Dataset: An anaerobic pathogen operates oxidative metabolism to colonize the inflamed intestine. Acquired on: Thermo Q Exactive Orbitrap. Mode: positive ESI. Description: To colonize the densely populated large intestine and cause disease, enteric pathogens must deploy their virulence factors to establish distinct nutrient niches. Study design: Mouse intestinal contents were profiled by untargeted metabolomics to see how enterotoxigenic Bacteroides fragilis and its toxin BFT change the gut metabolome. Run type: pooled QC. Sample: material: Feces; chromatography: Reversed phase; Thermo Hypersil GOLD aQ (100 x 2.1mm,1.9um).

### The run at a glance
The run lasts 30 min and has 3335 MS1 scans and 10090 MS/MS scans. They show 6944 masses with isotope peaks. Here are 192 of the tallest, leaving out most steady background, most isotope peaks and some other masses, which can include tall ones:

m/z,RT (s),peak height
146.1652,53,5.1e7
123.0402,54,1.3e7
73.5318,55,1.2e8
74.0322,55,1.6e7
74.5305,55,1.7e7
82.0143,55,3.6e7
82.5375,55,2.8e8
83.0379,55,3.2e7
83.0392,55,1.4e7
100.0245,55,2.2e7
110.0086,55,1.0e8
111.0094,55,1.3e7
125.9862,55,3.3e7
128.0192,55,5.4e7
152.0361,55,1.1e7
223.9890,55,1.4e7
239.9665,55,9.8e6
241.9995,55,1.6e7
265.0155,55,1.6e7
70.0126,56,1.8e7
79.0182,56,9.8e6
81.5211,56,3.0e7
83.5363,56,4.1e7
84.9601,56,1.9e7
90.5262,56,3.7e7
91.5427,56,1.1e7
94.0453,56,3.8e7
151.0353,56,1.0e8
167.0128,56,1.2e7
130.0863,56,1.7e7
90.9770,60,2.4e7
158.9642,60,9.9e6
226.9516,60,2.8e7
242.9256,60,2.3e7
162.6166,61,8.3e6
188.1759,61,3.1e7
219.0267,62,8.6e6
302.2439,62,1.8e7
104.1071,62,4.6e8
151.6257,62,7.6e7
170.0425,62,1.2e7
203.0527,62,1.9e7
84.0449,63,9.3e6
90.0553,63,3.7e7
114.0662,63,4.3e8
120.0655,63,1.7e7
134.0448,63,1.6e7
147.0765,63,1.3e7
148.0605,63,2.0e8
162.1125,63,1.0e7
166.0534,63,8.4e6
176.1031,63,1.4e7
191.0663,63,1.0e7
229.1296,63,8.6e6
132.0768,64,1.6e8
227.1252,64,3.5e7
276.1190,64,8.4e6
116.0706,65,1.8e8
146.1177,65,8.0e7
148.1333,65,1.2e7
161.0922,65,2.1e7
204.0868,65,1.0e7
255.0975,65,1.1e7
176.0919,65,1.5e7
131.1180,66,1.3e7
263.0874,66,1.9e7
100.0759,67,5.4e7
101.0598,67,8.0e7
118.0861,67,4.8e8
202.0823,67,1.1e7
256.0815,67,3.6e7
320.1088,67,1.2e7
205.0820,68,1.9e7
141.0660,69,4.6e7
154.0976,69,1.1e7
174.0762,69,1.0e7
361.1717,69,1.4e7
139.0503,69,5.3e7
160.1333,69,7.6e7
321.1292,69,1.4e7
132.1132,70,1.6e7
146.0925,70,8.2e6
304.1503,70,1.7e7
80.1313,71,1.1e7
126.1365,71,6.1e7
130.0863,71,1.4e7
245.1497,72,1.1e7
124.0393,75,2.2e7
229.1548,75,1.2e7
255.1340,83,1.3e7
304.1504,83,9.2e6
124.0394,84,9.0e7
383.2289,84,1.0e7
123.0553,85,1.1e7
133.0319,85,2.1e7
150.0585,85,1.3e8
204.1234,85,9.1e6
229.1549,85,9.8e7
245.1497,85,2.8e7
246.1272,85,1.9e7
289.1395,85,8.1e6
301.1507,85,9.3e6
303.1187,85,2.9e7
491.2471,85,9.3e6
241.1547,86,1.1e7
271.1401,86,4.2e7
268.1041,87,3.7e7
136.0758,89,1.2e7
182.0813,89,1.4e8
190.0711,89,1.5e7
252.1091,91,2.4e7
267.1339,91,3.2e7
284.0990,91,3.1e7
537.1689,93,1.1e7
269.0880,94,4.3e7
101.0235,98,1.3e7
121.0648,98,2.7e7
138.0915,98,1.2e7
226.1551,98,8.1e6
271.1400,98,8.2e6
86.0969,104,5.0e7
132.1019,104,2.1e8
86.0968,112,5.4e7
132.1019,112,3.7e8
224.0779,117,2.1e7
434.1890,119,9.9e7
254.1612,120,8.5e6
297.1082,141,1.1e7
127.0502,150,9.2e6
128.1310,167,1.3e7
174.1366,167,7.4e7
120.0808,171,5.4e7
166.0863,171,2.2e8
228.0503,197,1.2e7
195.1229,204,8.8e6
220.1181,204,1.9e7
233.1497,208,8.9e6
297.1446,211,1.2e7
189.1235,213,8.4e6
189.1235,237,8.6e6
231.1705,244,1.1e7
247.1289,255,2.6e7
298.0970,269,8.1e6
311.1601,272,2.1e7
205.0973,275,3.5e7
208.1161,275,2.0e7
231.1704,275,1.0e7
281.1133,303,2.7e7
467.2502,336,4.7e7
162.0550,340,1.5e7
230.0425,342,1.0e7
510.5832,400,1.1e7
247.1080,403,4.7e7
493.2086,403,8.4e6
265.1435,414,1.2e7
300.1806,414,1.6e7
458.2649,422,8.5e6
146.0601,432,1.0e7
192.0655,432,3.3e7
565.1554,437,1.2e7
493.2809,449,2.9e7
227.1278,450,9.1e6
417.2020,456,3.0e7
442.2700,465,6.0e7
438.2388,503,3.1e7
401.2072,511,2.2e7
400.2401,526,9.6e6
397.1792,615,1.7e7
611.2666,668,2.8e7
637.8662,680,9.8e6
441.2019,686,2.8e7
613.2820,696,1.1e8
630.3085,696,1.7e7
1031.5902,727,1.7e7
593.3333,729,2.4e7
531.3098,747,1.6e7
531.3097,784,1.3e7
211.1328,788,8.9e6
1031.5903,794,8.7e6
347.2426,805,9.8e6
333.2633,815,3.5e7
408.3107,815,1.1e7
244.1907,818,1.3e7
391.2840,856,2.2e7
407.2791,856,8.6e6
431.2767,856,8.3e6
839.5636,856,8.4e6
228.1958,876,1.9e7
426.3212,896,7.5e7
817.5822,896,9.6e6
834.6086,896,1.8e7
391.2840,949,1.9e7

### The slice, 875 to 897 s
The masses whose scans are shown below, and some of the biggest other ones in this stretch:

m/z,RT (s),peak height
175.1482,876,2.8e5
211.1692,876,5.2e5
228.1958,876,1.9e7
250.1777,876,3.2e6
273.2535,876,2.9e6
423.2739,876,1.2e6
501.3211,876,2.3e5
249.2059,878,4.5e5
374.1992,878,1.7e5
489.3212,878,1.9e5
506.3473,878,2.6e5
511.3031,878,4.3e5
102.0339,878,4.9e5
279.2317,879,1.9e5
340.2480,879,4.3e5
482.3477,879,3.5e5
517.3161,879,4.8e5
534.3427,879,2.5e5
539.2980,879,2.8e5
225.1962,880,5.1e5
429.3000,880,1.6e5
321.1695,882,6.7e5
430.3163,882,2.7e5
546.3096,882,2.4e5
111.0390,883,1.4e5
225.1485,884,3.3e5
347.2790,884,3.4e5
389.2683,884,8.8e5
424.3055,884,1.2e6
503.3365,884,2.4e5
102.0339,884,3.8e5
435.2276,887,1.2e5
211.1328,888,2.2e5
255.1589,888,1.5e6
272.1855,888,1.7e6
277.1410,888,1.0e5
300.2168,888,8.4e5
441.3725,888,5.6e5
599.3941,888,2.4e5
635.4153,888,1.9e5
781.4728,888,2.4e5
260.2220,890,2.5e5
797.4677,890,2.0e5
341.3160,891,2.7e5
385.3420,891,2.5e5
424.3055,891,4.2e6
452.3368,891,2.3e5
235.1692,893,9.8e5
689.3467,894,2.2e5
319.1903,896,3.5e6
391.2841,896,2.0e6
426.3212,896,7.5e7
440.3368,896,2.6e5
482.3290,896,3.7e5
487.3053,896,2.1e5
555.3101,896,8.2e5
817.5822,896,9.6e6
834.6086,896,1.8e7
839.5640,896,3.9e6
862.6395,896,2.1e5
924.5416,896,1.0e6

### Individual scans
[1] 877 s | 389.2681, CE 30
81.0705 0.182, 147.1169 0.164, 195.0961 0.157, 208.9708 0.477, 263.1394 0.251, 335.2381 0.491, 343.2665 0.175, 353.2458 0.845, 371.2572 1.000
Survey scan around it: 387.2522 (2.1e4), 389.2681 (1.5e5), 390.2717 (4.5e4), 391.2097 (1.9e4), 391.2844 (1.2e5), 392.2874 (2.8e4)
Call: Losses from the precursor: H2O to 371.2572. By mass alone: 147.1169 C11H15+, 81.0705 C6H9+.

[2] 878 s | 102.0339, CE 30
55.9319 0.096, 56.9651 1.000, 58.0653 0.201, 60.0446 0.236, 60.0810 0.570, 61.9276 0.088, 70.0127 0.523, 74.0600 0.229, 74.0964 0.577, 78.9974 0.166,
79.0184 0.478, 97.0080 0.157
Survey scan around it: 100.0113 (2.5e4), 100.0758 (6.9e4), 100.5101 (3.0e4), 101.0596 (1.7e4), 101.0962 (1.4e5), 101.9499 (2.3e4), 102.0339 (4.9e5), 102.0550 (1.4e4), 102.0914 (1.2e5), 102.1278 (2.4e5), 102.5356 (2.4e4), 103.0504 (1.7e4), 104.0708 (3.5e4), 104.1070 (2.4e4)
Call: Unknown.

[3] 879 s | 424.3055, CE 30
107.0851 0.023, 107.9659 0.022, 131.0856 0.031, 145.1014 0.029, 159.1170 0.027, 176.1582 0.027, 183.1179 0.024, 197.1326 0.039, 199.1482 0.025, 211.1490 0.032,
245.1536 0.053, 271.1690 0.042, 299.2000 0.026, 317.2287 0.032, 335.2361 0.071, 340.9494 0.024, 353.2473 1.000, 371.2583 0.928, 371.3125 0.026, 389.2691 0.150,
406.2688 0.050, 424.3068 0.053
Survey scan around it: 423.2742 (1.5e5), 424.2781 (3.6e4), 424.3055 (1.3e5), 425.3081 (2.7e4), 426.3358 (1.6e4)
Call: Likely 3-Dehydrocholic acid, CC(CCC(=O)O)C1CCC2C3C(O)CC4CC(=O)CCC4(C)C3CC(O)C12C or a close isomer (C24H38O5, [M+NH4]+).
Structure candidates for C24H38O5 [M+NH4]+, most likely first:
3-Dehydrocholic acid, CC(CCC(=O)O)C1CCC2C3C(O)CC4CC(=O)CCC4(C)C3CC(O)C12C: 0.48
something else: 0.52
Fragment ions:
424.3068 precursor
389.2691 C24H37O4+ (H2O + NH3 lost)
371.2583 C24H35O3+ (2 H2O + NH3 lost)
353.2473 C24H33O2+
335.2361 C24H31O+

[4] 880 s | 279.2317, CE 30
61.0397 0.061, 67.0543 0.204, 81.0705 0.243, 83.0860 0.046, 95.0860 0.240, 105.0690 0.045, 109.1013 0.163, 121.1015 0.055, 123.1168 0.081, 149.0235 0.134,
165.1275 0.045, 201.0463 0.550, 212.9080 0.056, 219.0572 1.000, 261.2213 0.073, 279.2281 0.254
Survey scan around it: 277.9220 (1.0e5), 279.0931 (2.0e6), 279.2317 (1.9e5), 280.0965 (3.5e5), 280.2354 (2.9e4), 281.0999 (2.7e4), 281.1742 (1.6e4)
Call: The ion is C18H31O2+. The spectrum may be mixed.

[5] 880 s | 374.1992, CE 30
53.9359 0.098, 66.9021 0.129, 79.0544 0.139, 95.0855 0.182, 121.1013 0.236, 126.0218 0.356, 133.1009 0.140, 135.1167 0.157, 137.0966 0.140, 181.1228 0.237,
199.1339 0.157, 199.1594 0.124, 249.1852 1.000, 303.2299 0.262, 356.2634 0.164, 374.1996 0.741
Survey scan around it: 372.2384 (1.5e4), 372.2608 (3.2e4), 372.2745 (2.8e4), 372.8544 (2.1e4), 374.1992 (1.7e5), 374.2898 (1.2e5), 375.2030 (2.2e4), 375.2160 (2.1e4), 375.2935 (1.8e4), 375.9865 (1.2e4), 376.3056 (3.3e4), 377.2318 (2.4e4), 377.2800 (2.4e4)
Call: By mass alone: 137.0966 C9H13O+, 135.1167 C10H15+, 133.1009 C10H13+, 121.1013 C9H13+, 95.0855 C7H11+, 79.0544 C6H7+. Ranked ion formulas (unconfirmed): C18H32NO5S+, score 0.20; C20H29N3O2P+, score 0.08.

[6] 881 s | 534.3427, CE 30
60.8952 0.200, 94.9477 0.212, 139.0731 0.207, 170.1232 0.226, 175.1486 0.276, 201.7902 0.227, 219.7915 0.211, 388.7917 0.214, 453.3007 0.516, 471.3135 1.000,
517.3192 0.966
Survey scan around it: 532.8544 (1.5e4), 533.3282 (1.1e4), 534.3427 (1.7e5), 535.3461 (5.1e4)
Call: The ion is C30H48NO7+. This ion alone may not settle the call.

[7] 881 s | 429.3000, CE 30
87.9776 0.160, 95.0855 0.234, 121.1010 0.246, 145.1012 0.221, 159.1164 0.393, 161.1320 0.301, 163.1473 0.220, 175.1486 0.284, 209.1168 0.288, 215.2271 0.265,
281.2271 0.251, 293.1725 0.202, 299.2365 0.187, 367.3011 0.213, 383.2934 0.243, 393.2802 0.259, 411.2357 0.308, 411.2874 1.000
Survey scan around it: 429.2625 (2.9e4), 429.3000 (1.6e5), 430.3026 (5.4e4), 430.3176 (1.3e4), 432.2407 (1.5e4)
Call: The ion is C27H41O4+.
Fragment ions:
393.2802 C27H37O2+ (2 H2O lost)
383.2934 C26H39O2+ (CH2O2 lost)
367.3011 C26H39O+ (CH2O3 lost)
299.2365 C21H31O+
281.2271 C21H29+
209.1168 C12H17O3+
175.1486 C13H19+
163.1473 C12H19+
161.1320 C12H17+
159.1164 C12H15+
145.1012 C11H13+
121.1010 C9H13+
95.0855 C7H11+

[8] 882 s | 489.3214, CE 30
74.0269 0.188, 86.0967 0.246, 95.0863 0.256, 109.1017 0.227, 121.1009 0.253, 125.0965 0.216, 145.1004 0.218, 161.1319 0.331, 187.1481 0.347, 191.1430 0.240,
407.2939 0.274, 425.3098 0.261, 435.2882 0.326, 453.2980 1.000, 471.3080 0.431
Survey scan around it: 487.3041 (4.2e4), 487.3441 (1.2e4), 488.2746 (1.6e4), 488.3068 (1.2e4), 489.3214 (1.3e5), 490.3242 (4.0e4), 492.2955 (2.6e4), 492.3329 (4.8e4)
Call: By mass alone: 125.0965 C8H13O+, 121.1009 C9H13+, 109.1017 C8H13+, 86.0967 C5H12N+. Commonly read as 86.0967 (leucine or isoleucine immonium), though other structures fit.

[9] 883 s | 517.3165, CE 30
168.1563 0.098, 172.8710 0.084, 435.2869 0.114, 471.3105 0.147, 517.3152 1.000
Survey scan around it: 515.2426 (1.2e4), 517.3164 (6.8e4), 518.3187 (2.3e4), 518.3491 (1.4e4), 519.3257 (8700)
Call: Appears at about the same time as scan 6, and together they fit one molecule, C30H44O7, as [M+NH4]+ there and [M+H]+ here. That would make the ion C30H45O7+.

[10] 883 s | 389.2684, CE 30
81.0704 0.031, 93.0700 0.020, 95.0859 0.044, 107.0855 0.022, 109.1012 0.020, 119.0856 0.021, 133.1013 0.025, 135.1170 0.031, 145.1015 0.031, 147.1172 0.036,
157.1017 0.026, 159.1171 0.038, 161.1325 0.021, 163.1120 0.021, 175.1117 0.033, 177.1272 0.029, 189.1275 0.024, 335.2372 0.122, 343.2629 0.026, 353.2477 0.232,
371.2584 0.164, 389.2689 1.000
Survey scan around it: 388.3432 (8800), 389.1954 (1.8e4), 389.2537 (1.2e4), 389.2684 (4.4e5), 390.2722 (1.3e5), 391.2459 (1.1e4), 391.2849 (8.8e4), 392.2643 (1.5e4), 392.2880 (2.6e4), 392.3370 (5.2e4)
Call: The ion is C24H37O4+. A better scan would help confirm this.
Fragment ions:
389.2689 precursor
371.2584 C24H35O3+ (H2O lost)
353.2477 C24H33O2+ (2 H2O lost)
343.2629 C23H35O2+ (CH2O2 lost)
335.2372 C24H31O+ (3 H2O lost)
189.1275 C13H17O+
177.1272 C12H17O+
175.1117 C12H15O+
163.1120 C11H15O+
161.1325 C12H17+
159.1171 C12H15+
157.1017 C12H13+
147.1172 C11H15+
145.1015 C11H13+
135.1170 C10H15+
133.1013 C10H13+
119.0856 C9H11+
109.1012 C8H13+
107.0855 C8H11+
95.0859 C7H11+
93.0700 C7H9+
81.0704 C6H9+

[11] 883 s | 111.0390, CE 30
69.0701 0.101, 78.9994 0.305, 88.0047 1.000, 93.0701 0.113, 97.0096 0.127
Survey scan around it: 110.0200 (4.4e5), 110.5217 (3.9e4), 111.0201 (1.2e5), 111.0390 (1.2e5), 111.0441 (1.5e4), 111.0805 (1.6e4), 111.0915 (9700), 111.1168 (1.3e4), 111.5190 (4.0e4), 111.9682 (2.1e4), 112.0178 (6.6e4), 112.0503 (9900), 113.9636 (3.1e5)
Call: No annotation. The spectrum may be mixed.

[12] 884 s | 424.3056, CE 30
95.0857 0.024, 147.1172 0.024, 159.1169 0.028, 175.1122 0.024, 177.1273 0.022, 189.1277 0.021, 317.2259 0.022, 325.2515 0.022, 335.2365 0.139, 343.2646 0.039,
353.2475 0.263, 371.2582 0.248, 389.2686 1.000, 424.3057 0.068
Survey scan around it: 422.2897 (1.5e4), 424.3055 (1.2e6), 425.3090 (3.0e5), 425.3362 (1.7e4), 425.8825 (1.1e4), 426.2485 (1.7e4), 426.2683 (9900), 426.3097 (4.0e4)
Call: Likely CC(CCC(=O)O)C1CCC2C3C(=O)C(O)C4CC(O)CCC4(C)C3CCC12C or a close isomer (C24H38O5, [M+NH4]+).
Structure candidates for C24H38O5 [M+NH4]+, most likely first:
CC(CCC(=O)O)C1CCC2C3C(=O)C(O)C4CC(O)CCC4(C)C3CCC12C: 0.14
something else: 0.86
Fragment ions:
424.3057 precursor
389.2686 C24H37O4+ (H2O + NH3 lost)
371.2582 C24H35O3+ (2 H2O + NH3 lost)
353.2475 C24H33O2+
335.2365 C24H31O+

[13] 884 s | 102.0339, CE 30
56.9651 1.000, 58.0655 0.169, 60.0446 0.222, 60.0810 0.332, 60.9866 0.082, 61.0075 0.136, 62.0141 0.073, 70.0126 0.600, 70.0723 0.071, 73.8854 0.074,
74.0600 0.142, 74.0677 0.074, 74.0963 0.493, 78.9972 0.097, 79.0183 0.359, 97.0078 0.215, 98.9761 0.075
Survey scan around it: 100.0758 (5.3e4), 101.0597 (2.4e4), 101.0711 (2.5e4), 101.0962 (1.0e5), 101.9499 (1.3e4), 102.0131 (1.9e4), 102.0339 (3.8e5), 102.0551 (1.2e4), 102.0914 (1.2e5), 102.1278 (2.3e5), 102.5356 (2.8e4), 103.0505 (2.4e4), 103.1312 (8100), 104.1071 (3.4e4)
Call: Not annotated. The spectrum may be mixed.

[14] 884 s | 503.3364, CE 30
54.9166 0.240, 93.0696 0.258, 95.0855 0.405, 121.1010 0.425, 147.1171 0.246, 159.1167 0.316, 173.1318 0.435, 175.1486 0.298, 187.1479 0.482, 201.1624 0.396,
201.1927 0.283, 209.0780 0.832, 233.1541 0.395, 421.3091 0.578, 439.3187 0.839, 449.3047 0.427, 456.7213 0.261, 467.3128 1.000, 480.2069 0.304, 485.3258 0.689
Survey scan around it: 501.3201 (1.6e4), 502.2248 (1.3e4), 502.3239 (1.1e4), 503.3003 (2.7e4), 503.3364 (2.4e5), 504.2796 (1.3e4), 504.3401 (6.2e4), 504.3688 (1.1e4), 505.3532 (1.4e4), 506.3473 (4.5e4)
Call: The ion is C30H47O6+.
Fragment ions:
485.3258 C30H45O5+ (H2O lost)
449.3047 C30H41O3+ (3 H2O lost)
421.3091 C29H41O2+
233.1541 C15H21O2+
187.1479 C14H19+
175.1486 C13H19+
173.1318 C13H17+
159.1167 C12H15+
147.1171 C11H15+
121.1010 C9H13+
95.0855 C7H11+
93.0696 C7H9+

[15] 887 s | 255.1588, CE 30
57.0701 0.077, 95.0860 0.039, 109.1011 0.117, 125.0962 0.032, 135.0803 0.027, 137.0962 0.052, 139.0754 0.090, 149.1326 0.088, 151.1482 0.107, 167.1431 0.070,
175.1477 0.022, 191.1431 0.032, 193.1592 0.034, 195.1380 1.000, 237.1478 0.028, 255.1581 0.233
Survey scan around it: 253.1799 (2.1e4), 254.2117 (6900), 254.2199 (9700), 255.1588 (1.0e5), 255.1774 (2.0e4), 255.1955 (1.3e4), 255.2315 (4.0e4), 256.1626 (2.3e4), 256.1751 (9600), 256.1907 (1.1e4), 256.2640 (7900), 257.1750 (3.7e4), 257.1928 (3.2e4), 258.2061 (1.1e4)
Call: The ion is C14H23O4+.
Fragment ions:
255.1581 precursor
195.1380 C12H19O2+ (C2H4O2 lost)
167.1431 C11H19O+ (C3H4O3 lost)
151.1482 C11H19+
149.1326 C11H17+
139.0754 C8H11O2+
137.0962 C9H13O+
109.1011 C8H13+
57.0701 C4H9+

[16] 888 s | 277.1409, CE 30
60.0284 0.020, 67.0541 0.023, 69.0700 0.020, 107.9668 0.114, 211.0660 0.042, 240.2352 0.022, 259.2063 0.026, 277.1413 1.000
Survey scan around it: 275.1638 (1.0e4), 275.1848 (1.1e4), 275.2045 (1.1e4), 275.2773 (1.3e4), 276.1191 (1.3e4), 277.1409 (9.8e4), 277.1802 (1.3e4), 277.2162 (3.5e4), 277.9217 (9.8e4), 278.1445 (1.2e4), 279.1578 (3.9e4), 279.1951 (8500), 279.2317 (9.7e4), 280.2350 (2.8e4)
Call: Comes out with scan 15, and the two masses fit one molecule, C14H22O4, as [M+H]+ there and [M+Na]+ here. So this ion is probably C14H22NaO4+.

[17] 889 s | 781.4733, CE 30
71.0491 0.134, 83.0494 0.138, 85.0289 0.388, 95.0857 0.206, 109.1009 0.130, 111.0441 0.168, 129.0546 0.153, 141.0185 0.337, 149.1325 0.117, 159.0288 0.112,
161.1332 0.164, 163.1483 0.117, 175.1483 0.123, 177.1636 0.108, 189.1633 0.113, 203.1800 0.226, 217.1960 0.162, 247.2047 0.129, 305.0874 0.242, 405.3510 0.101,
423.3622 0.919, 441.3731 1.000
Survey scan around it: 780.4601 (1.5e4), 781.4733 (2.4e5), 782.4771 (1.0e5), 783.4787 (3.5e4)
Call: C42H69O13+; most likely C42H68O13 as [M+H]+. No structure assigned. Likely class: Prenol lipids.
Fragment ions:
441.3731 C30H49O2+
423.3622 C30H47O+
405.3510 C30H45+
305.0874 C12H17O9+
217.1960 C16H25+
203.1800 C15H23+
189.1633 C14H21+
177.1636 C13H21+
175.1483 C13H19+
163.1483 C12H19+
161.1332 C12H17+
159.0288 C6H7O5+
149.1325 C11H17+
141.0185 C6H5O4+
129.0546 C6H9O3+
111.0441 C6H7O2+
109.1009 C8H13+
95.0857 C7H11+
85.0289 C4H5O2+
83.0494 C5H7O+
71.0491 C4H7O+

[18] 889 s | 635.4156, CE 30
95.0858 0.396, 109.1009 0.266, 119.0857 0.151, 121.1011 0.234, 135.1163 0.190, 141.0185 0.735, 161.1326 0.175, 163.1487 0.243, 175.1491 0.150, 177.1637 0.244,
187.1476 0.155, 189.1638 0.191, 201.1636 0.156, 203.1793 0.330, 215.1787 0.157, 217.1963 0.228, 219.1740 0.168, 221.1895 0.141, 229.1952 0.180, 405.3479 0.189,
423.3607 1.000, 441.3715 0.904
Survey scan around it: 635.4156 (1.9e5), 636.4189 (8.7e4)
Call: C36H59O9+; most likely C36H58O9 as [M+H]+. No structure assigned.
Structure candidates for C36H58O9 [M+H]+, most likely first:
soyasapogenol B 3-O-beta-glucuronide, CC1(C)CC(O)C2(C)CCC3(C)C(=CCC4C5(C)CCC(OC6OC(C(=O)O)C(O)C(O)C6O)C(C)(CO)C5CCC43C)C2C1: 0.17
something else: 0.83
Fragment ions:
441.3715 C30H49O2+
229.1952 C17H25+
221.1895 C15H25O+
219.1740 C15H23O+
215.1787 C16H23+
203.1793 C15H23+
201.1636 C15H21+
189.1638 C14H21+
187.1476 C14H19+
177.1637 C13H21+
175.1491 C13H19+
163.1487 C12H19+
161.1326 C12H17+
141.0185 C6H5O4+
135.1163 C10H15+
121.1011 C9H13+
119.0857 C9H11+
109.1009 C8H13+
95.0858 C7H11+

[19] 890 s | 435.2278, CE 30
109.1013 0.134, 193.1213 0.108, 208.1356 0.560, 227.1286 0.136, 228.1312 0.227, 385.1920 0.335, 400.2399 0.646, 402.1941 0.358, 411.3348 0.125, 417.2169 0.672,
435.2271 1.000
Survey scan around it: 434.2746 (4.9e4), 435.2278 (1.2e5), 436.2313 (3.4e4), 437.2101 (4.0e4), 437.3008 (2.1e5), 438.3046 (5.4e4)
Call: Losses from the precursor: H2O to 417.2169. By mass alone: 109.1013 C8H13+.

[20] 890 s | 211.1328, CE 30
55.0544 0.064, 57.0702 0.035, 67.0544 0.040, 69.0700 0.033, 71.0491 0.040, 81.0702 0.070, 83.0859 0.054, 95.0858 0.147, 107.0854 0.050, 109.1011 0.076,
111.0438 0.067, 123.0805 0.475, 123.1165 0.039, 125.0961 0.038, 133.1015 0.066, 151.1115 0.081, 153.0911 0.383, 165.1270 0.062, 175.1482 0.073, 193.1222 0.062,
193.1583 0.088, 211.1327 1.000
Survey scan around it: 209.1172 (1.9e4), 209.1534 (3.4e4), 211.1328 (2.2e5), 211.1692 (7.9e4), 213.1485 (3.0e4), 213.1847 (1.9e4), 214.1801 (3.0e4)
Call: The ion is C12H19O3+.
Fragment ions:
211.1327 precursor
193.1222 C12H17O2+ (H2O lost)
165.1270 C11H17O+ (CH2O2 lost)
153.0911 C9H13O2+ (C3H6O lost)
151.1115 C10H15O+ (C2H4O2 lost)
133.1015 C10H13+ (C2H6O3 lost)
125.0961 C8H13O+ (C4H6O2 lost)
123.1165 C9H15+ (C3H4O3 lost)
123.0805 C8H11O+ (C4H8O2 lost)
111.0438 C6H7O2+
109.1011 C8H13+
107.0854 C8H11+
95.0858 C7H11+
83.0859 C6H11+
81.0702 C6H9+
71.0491 C4H7O+
69.0700 C5H9+
67.0544 C5H7+
57.0702 C4H9+
55.0544 C4H7+

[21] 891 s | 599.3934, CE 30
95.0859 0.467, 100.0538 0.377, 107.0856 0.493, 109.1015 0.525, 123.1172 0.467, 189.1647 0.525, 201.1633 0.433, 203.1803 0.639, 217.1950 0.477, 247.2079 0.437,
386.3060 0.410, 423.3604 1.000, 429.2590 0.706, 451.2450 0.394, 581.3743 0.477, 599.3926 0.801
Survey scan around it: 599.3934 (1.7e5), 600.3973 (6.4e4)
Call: Elutes with scan 18, and the two masses fit one molecule, C36H58O9, as [M+H]+ there and [M+H-2H2O]+ here. The ion is then C36H55O7+.
Structure candidates for C36H58O9 [M+H-2H2O]+, most likely first:
soyasapogenol B 3-O-beta-glucuronide, CC1(C)CC(O)C2(C)CCC3(C)C(=CCC4C5(C)CCC(OC6OC(C(=O)O)C(O)C(O)C6O)C(C)(CO)C5CCC43C)C2C1: 0.22
something else: 0.78
Fragment ions:
599.3926 precursor
217.1950 C16H25+
203.1803 C15H23+
201.1633 C15H21+
189.1647 C14H21+
123.1172 C9H15+
109.1015 C8H13+
107.0856 C8H11+
95.0859 C7H11+

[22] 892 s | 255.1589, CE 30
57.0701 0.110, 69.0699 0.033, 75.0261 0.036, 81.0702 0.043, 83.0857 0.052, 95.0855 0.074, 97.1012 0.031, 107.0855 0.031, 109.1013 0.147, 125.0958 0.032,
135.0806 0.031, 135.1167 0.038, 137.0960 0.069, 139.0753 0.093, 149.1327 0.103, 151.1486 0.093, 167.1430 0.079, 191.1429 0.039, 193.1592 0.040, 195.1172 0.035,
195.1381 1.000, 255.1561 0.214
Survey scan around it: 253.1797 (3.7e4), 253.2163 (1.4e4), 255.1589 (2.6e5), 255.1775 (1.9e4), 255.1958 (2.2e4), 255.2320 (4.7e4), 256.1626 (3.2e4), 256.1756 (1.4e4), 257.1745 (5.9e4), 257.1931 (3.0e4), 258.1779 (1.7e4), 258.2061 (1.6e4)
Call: The ion is C14H23O4+.
Fragment ions:
195.1381 C12H19O2+ (C2H4O2 lost)
167.1430 C11H19O+ (C3H4O3 lost)
151.1486 C11H19+
149.1327 C11H17+
139.0753 C8H11O2+
137.0960 C9H13O+
109.1013 C8H13+
95.0855 C7H11+
83.0857 C6H11+
81.0702 C6H9+
57.0701 C4H9+

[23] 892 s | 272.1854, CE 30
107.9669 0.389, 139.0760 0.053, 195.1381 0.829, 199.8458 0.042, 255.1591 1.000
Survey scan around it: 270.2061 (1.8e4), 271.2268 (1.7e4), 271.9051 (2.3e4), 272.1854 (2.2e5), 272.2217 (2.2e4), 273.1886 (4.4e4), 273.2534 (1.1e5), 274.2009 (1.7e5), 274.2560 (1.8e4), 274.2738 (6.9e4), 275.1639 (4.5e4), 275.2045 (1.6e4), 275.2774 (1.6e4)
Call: Elutes with scan 15, and together they fit one molecule, C14H22O4, as [M+H]+ there and [M+NH4]+ here. So this ion is probably C14H26NO4+.
Fragment ions:
255.1591 C14H23O4+ (NH3 lost)
195.1381 C12H19O2+ (C2H7NO2 lost)
139.0760 C8H11O2+

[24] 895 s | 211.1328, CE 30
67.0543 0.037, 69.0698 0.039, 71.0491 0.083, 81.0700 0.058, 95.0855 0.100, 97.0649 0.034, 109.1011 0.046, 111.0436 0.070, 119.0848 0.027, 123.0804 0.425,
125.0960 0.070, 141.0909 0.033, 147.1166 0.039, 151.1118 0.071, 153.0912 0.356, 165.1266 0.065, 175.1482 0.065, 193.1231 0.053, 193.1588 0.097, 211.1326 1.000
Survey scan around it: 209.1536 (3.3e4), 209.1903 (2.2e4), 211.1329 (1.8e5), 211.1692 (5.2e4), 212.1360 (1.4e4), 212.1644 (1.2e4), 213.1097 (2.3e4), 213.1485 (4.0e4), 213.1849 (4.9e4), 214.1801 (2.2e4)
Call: The ion is C12H19O3+.
Fragment ions:
211.1326 precursor
193.1231 C12H17O2+ (H2O lost)
165.1266 C11H17O+ (CH2O2 lost)
153.0912 C9H13O2+ (C3H6O lost)
151.1118 C10H15O+ (C2H4O2 lost)
147.1166 C11H15+ (CH2O2 + H2O lost)
141.0909 C8H13O2+ (C4H6O lost)
125.0960 C8H13O+ (C4H6O2 lost)
123.0804 C8H11O+ (C4H8O2 lost)
119.0848 C9H11+ (C3H8O3 lost)
111.0436 C6H7O2+
109.1011 C8H13+
97.0649 C6H9O+
95.0855 C7H11+
81.0700 C6H9+
71.0491 C4H7O+
69.0698 C5H9+
67.0543 C5H7+

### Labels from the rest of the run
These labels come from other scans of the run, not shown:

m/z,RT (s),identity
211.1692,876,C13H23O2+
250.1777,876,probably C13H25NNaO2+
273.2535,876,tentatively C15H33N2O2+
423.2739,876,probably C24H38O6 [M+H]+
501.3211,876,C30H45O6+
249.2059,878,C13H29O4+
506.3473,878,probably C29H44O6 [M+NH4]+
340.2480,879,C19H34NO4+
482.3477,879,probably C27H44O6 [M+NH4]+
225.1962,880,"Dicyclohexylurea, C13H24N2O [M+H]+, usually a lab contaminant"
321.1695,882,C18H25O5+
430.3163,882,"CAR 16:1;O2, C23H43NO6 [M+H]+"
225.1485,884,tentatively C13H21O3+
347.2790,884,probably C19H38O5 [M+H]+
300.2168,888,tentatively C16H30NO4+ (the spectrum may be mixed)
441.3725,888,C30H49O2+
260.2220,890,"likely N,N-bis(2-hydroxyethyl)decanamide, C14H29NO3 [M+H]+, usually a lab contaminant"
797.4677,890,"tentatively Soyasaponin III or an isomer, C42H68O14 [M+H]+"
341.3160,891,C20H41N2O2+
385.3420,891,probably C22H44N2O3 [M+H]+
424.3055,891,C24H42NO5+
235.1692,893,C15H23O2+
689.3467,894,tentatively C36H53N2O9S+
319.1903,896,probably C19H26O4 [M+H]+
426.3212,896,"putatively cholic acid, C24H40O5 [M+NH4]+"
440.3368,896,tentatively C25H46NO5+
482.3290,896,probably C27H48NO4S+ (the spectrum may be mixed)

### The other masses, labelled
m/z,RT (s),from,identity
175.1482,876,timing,probably [M+H-2H2O]+ of the molecule that gives 211.1692 (C13H22O2)
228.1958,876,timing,probably [M+NH4]+ of the molecule that gives 211.1692 (C13H22O2)
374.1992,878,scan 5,unassigned
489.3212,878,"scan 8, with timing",probably [M+H]+ of the molecule that gives 506.3473 (C29H44O6)
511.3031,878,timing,probably [M+Na]+ of the molecule that gives 506.3473 (C29H44O6)
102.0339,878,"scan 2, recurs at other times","unassigned (perhaps background, or a peak's tail)"
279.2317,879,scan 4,probably C18H31O2+ (the spectrum may be mixed)
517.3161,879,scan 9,"probably C30H45O7+, which with 539.2980 and 534.3427 fits [M+H]+ of C30H44O7"
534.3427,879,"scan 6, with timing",probably [M+NH4]+ of the molecule that gives 517.3161 (C30H44O7)
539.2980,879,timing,probably [M+Na]+ of the molecule that gives 517.3161 (C30H44O7)
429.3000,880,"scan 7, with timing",probably [M+H-2H2O]+ of the molecule that gives 482.3477 (C27H44O6)
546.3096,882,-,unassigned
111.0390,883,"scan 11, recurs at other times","unassigned (perhaps background, or a peak's tail)"
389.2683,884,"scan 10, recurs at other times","probably C24H37O4+ (perhaps background, or a peak's tail)"
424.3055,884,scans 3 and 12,"likely 3-Dehydrocholic acid or an isomer, C24H38O5 [M+NH4]+"
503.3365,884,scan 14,C30H47O6+
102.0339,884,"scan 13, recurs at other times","unassigned (perhaps background, or a peak's tail)"
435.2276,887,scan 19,unassigned
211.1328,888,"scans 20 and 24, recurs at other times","C12H19O3+ (perhaps background, or a peak's tail)"
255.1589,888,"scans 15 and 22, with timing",probably [M+H]+ of the molecule that gives 272.1855 (C14H22O4)
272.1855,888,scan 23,probably C14H22O4 [M+NH4]+
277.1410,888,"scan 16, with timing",probably [M+Na]+ of the molecule that gives 272.1855 (C14H22O4)
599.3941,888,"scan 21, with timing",probably [M+H-2H2O]+ of the molecule that gives 635.4153 (C36H58O9)
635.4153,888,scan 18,probably C36H58O9 [M+H]+
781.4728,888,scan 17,probably C42H68O13 [M+H]+
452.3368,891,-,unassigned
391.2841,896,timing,probably [M+H-H2O]+ of the molecule that gives 426.3212 (putatively cholic acid)
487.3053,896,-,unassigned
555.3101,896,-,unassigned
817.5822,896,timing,probably [2M+H]+ of the molecule that gives 426.3212 (putatively cholic acid)
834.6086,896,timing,probably [2M+NH4]+ of the molecule that gives 426.3212 (putatively cholic acid)
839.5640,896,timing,probably [2M+Na]+ of the molecule that gives 426.3212 (putatively cholic acid)
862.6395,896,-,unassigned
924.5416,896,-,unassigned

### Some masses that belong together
- At 876 s, 3 masses probably come from one molecule, C13H22O2: 211.1692 [M+H]+, 228.1958 [M+NH4]+ and 175.1482 [M+H-2H2O]+.
- At 878 s, 3 masses probably come from one molecule, C29H44O6: 506.3473 [M+NH4]+, 489.3212 [M+H]+ and 511.3031 [M+Na]+.
- At 879 s, 2 masses probably come from one molecule, C27H44O6: 482.3477 [M+NH4]+ and 429.3000 [M+H-2H2O]+.
- At 879 s, 3 masses probably come from one molecule, C30H44O7: 517.3161 [M+H]+, 539.2980 [M+Na]+ and 534.3427 [M+NH4]+.
- At 888 s, 3 masses probably come from one molecule, C14H22O4: 272.1855 [M+NH4]+, 255.1589 [M+H]+ and 277.1410 [M+Na]+.
- At 888 s, 2 masses probably come from one molecule, C36H58O9: 635.4153 [M+H]+ and 599.3941 [M+H-2H2O]+.
- At 896 s, 5 masses probably come from one molecule, putatively cholic acid (C24H40O5): 426.3212 [M+NH4]+, 391.2841 [M+H-H2O]+, 817.5822 [2M+H]+, 839.5640 [2M+Na]+ and 834.6086 [2M+NH4]+.